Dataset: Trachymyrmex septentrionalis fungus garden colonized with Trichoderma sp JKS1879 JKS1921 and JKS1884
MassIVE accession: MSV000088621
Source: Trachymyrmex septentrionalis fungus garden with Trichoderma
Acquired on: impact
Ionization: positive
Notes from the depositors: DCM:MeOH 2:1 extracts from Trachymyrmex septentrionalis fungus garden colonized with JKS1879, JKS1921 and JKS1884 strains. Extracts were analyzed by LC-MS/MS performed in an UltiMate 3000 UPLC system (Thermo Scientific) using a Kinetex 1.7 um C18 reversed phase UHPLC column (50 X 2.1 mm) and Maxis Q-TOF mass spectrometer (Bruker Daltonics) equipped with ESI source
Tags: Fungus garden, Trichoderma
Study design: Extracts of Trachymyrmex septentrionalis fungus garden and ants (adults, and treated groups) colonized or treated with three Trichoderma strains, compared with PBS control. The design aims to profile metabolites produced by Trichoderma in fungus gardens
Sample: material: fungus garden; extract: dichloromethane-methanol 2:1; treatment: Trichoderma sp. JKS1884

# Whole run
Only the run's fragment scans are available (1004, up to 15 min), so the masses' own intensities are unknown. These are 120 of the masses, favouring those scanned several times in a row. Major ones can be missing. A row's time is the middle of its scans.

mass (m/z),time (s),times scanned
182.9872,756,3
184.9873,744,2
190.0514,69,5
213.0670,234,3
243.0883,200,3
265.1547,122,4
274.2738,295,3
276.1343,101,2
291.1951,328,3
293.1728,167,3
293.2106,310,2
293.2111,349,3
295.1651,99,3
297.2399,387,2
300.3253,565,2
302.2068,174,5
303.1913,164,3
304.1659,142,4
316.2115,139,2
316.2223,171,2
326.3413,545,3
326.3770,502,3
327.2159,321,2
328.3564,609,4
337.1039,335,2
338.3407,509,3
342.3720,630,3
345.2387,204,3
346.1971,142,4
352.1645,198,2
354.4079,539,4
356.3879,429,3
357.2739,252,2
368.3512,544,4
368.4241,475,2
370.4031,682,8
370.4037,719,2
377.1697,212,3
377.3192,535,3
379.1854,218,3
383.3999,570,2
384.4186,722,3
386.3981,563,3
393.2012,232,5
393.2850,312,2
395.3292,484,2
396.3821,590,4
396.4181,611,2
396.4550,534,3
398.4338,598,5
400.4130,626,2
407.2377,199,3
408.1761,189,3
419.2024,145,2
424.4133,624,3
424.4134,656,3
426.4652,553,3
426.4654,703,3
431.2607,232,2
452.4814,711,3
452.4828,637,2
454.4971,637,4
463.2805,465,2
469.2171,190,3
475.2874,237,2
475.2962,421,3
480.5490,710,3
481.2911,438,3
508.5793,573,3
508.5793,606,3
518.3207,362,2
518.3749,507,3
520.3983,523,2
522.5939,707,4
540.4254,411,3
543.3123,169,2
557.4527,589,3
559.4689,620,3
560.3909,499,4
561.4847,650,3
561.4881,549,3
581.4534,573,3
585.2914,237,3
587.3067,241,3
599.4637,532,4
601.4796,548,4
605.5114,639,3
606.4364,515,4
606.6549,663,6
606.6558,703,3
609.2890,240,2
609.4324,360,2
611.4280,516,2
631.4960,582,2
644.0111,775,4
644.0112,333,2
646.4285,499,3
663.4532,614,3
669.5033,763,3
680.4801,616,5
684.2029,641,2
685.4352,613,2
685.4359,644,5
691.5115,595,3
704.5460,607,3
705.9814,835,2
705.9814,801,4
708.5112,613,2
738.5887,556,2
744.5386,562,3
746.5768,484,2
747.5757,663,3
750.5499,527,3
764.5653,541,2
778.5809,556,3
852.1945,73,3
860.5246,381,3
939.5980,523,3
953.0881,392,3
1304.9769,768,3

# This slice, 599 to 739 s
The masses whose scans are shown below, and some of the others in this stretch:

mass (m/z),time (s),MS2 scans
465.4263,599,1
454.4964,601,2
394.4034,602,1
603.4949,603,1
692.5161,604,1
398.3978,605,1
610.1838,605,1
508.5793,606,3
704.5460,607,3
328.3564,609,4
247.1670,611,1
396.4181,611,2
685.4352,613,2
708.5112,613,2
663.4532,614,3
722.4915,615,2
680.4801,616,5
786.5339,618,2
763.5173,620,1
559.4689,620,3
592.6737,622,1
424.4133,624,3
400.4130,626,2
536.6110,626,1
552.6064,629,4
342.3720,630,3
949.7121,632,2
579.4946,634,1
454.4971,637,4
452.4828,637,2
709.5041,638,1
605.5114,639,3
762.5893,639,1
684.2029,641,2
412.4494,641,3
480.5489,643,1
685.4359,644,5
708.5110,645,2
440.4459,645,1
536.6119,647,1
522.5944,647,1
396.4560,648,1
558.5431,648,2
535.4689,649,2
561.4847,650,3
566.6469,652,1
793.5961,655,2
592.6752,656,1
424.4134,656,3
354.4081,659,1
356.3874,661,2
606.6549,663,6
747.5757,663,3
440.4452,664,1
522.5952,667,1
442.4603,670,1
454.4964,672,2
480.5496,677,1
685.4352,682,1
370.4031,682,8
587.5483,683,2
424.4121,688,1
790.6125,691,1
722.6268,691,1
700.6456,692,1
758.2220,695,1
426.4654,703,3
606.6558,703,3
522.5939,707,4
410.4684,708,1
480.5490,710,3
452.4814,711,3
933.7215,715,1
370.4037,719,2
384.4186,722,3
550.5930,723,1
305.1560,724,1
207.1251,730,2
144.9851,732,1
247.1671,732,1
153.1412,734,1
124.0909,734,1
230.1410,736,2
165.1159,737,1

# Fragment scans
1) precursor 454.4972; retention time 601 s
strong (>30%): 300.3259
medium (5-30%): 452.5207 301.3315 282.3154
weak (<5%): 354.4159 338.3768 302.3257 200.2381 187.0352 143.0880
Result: Best ion formula, uncertain: C30H64NO+.

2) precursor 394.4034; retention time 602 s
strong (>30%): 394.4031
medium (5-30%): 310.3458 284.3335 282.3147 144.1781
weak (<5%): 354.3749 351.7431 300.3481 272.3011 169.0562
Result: Best ion formula, uncertain: C26H52NO+.

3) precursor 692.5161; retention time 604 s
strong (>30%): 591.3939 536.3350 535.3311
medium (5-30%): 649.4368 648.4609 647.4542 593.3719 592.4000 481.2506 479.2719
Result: Tentative formulas, best first: C37H75NO8P+, score 0.16.

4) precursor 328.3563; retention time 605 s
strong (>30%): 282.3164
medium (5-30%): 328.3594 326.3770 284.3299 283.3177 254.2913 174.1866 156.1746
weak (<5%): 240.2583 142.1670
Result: Precursor loses C2H6O to 282.3164. Best ion formula, uncertain: C21H46NO+. May be an in-source fragment.

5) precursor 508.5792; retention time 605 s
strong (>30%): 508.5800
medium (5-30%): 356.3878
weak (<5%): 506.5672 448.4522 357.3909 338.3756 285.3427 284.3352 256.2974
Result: Ion formula C35H74N+; adduct and structure open. This scan alone may not settle the call.

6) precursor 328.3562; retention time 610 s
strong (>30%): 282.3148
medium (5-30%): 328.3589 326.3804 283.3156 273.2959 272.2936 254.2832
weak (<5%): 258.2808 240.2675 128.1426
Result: Precursor loses C2H6O to 282.3148. Best ion formula, uncertain: C21H46NO+. This spectrum alone may not be enough to confirm it.

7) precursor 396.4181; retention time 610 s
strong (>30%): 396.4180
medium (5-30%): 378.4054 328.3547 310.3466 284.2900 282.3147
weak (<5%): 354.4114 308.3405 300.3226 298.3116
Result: Precursor loses C2H2O to 354.4114.

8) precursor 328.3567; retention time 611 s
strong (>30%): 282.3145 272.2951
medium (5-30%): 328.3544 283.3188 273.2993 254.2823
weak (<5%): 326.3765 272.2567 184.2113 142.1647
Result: Precursor loses C4H8 to 272.2951. Best ion formula, uncertain: C21H46NO+. This spectrum alone may not be enough to confirm it.

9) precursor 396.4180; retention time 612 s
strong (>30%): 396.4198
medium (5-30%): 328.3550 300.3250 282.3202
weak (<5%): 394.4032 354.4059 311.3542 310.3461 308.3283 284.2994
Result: Best ion formula, uncertain: C26H54NO+. This scan alone may not settle the call.

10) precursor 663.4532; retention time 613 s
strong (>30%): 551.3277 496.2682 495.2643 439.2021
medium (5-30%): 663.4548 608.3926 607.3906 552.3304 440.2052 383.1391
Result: Tris(2,4-di-tert-butylphenyl)phosphate, C42H63O4P, [M+H]+, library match (level 2). SMILES CC(C)(C)c1ccc(OP(=O)(Oc2ccc(C(C)(C)C)cc2C(C)(C)C)Oc2ccc(C(C)(C)C)cc2C(C)(C)C)c(C(C)(C)C)c1. Class: Organic acids and derivatives > Organic phosphoric acids and derivatives.

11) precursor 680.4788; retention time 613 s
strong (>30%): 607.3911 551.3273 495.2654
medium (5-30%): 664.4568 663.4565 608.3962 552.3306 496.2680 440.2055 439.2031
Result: Elutes with scan 10, and the two masses fit one molecule, C42H63O4P, as [M+H]+ there and [M+NH4]+ here. That would make the ion C42H67NO4P+.

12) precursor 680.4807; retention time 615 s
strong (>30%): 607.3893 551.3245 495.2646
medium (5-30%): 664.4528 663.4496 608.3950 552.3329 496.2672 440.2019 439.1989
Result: Elutes with scan 10, and the two masses fit one molecule, C42H63O4P, as [M+H]+ there and [M+NH4]+ here. Likely Tris(2,4-di-tert-butylphenyl)phosphate, CC(C)(C)c1ccc(OP(=O)(Oc2ccc(C(C)(C)C)cc2C(C)(C)C)Oc2ccc(C(C)(C)C)cc2C(C)(C)C)c(C(C)(C)C)c1 (C42H63O4P, [M+NH4]+).

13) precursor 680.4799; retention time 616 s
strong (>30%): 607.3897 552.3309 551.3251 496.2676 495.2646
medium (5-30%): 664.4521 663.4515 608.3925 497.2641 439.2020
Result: Appears at about the same time as scan 10, and the two masses fit one molecule, C42H63O4P, as [M+H]+ there and [M+NH4]+ here. So this ion is probably C42H67NO4P+.

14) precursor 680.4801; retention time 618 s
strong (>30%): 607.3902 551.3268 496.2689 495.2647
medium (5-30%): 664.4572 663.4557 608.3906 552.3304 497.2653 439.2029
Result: Comes out with scan 10, and together they fit one molecule, C42H63O4P, as [M+H]+ there and [M+NH4]+ here. The ion is then C42H67NO4P+.

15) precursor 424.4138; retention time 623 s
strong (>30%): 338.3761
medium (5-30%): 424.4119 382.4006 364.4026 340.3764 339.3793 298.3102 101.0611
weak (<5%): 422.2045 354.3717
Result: Best ion formula, uncertain: C27H54NO2+. This scan alone may not settle the call.

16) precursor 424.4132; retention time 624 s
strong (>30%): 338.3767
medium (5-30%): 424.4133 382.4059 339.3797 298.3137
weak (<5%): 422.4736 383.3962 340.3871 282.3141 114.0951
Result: Precursor loses C2H2O to 382.4059. Best ion formula, uncertain: C27H54NO2+. This scan alone may not settle the call.

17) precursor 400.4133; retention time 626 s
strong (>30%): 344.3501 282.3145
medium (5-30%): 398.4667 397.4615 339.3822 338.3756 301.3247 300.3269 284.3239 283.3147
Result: Best ion formula, uncertain: C25H54NO2+.

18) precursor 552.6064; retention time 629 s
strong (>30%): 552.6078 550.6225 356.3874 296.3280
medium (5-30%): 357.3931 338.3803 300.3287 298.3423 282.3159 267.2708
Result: Best ion formula, uncertain: C37H78NO+.

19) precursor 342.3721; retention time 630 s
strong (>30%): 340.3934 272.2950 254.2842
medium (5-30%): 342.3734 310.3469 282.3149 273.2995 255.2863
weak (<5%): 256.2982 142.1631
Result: Best ion formula, uncertain: C22H48NO+. This spectrum alone may not be enough to confirm it.

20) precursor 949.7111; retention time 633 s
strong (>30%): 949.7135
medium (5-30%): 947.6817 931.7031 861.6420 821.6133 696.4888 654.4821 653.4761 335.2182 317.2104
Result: Precursor loses H2O to 931.7031. Best ion formula, uncertain: C57H98NaO9+.

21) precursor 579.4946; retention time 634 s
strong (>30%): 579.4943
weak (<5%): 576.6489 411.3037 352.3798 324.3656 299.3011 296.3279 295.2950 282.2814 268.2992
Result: Ion formula C34H68NaO5+; adduct and structure open. Another ion of the same compound would help confirm this.

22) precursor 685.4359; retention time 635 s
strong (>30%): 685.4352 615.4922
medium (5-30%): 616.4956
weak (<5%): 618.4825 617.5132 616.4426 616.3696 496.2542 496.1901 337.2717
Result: Likely siloxane background ion. This scan alone may not settle the call.

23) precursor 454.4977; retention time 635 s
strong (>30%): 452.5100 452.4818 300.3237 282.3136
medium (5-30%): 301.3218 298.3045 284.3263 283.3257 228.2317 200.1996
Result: Best ion formula, uncertain: C30H64NO+.

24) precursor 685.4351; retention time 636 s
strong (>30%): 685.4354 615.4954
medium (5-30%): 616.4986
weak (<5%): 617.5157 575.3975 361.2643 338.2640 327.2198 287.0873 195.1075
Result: Likely siloxane background ion. This scan alone may not settle the call.

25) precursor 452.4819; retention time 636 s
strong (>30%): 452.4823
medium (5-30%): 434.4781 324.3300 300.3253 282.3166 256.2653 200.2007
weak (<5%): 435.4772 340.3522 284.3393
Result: Best ion formula, uncertain: C30H62NO+.

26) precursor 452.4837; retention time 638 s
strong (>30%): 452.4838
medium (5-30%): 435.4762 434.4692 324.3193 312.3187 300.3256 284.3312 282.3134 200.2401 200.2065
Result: Best ion formula, uncertain: C30H62NO+. This scan alone may not settle the call.

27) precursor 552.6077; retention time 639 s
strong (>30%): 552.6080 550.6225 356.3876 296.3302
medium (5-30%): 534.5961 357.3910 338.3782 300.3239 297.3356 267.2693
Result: Best ion formula, uncertain: C37H78NO+.

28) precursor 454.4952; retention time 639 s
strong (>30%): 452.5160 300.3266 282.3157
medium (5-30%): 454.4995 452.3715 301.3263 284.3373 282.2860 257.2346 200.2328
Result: Best ion formula, uncertain: C30H64NO+. This scan alone may not settle the call.

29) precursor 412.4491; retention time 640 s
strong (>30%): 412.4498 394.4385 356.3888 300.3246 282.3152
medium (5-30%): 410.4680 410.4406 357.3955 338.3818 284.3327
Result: Precursor loses C4H8 to 356.3888. Ion C27H58NO+, likely [M+H]+ of C27H57NO; structure open.

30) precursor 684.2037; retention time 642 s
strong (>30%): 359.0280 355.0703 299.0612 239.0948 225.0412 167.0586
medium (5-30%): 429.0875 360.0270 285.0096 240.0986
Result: Likely siloxane background ion.

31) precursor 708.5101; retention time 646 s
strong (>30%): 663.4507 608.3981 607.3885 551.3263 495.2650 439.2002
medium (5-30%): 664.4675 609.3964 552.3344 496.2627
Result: Tentative formulas, best first: C37H76NO7P2+, score 0.13.

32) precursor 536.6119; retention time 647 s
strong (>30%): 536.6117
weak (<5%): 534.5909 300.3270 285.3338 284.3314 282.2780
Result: Ion formula C37H78N+; adduct and structure open. Class: Organonitrogen compounds.
Possible structures for C37H77N [M+H]+ (probability): N-methyl-N-octadecyloctadecan-1-amine, CCCCCCCCCCCCCCCCCCN(C)CCCCCCCCCCCCCCCCCC (0.43); something else (0.57)

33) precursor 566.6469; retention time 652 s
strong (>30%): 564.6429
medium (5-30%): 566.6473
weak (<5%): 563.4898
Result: Likely inorganic or metal-containing ion.

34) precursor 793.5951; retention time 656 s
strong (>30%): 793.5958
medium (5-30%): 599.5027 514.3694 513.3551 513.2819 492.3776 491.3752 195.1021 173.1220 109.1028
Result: Ion C48H82NaO7+, likely [M+Na]+ of C48H82O7; structure open. This scan alone may not settle the call.

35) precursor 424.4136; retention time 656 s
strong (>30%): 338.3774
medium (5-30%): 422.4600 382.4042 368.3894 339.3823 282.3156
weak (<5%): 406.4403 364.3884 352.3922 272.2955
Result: Precursor loses C2H2O to 382.4042. Best ion formula, uncertain: C27H54NO2+.

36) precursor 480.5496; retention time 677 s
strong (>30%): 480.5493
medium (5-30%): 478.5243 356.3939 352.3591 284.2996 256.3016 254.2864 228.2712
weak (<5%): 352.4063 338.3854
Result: Best ion formula, uncertain: C33H70N+.

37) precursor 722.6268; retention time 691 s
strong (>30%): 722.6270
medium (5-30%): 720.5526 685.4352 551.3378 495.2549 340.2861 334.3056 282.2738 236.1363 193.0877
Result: Ion formula C42H85NNaO6+; adduct and structure open. Another ion of the same compound would help confirm this.

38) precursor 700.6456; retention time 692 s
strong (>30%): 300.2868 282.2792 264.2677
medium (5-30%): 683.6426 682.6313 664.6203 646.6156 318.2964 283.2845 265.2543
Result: Precursor loses 3 H2O to 646.6156. Ion C42H86NO6+, likely [M+H]+ of C42H85NO6; structure open. Class: Sphingolipids.

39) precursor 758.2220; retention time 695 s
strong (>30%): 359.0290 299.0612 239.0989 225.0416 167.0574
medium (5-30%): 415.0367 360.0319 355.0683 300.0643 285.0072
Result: Likely siloxane background ion.

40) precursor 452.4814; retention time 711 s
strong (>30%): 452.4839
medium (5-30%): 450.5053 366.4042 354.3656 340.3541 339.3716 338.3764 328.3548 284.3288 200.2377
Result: Best ion formula, uncertain: C30H62NO+. This scan alone may not settle the call.

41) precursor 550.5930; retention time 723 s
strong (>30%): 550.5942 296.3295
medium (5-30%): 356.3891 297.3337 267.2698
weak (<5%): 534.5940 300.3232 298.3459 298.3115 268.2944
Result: Best ion formula, uncertain: C37H76NO+. This scan alone may not settle the call.

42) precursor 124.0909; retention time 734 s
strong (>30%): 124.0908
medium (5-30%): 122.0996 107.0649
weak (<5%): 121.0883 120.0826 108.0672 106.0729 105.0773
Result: Precursor loses NH3 to 107.0649.

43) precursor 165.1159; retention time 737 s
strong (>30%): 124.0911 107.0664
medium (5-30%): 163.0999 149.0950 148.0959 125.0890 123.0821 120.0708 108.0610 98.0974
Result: Small ions: 123.0821 C8H11O+, 98.0974 C6H12N+.

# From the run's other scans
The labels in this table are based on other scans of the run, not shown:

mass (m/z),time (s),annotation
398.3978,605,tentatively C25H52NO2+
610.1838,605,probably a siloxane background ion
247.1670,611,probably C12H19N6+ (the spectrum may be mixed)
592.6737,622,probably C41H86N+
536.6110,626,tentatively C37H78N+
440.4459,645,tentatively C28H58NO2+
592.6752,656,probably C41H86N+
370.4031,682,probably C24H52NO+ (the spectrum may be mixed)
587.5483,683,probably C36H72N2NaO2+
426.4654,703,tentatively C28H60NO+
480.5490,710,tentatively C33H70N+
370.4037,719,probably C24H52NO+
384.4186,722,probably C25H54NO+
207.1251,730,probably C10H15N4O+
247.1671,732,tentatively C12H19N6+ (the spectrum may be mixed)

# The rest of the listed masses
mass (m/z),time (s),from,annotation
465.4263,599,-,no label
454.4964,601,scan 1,tentatively C30H64NO+
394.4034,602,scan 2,tentatively C26H52NO+
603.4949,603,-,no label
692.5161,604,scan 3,no label
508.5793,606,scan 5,probably C35H74N+
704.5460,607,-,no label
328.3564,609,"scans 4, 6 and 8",tentatively C21H46NO+
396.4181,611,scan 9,tentatively C26H54NO+
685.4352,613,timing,"probably [M+Na]+ of the molecule that gives 663.4532 (putatively Tris(2,4-di-tert-butylphenyl)phosphate), usually a lab contaminant"
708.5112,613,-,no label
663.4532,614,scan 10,"putatively Tris(2,4-di-tert-butylphenyl)phosphate, C42H63O4P [M+H]+, usually a lab contaminant"
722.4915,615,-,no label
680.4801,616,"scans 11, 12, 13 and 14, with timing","probably [M+NH4]+ of the molecule that gives 663.4532 (putatively Tris(2,4-di-tert-butylphenyl)phosphate), usually a lab contaminant"
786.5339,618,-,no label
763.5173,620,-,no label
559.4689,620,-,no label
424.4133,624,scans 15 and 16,tentatively C27H54NO2+
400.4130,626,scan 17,tentatively C25H54NO2+
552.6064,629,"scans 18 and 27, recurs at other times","tentatively C37H78NO+ (perhaps background, or a peak's tail)"
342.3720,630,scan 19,tentatively C22H48NO+
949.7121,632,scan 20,tentatively C57H98NaO9+
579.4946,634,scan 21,probably C34H68NaO5+
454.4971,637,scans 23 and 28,tentatively C30H64NO+
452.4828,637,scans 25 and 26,tentatively C30H62NO+
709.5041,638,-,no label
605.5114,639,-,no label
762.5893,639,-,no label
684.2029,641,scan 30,probably a siloxane background ion
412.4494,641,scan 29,probably C27H57NO [M+H]+
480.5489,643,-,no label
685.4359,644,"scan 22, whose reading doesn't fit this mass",no label
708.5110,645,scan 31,no label
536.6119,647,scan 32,C37H78N+
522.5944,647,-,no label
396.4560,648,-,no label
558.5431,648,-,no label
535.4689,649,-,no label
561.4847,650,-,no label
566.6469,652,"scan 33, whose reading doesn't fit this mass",no label
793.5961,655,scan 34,probably C48H82O7 [M+Na]+
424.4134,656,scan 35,tentatively C27H54NO2+
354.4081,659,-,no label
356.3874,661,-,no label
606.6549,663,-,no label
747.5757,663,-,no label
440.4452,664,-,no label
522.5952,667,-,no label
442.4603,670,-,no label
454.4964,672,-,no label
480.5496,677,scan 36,tentatively C33H70N+
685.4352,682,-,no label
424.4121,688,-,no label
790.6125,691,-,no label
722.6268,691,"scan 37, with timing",probably [M+Na]+ of the molecule that gives 700.6456 (C42H85NO6)
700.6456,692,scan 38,probably C42H85NO6 [M+H]+
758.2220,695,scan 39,probably a siloxane background ion
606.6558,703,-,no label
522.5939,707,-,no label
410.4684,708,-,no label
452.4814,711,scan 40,tentatively C30H62NO+
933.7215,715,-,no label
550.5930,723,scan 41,tentatively C37H76NO+
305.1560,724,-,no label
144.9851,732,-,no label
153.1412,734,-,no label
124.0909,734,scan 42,no label
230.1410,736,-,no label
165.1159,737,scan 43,no label

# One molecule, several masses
- At 614 s, 3 masses probably come from one molecule, putatively Tris(2,4-di-tert-butylphenyl)phosphate (C42H63O4P), usually a lab contaminant: 663.4532 [M+H]+, 685.4352 [M+Na]+ and 680.4801 [M+NH4]+.
- At 692 s, 2 masses probably come from one molecule, C42H85NO6: 700.6456 [M+H]+ and 722.6268 [M+Na]+.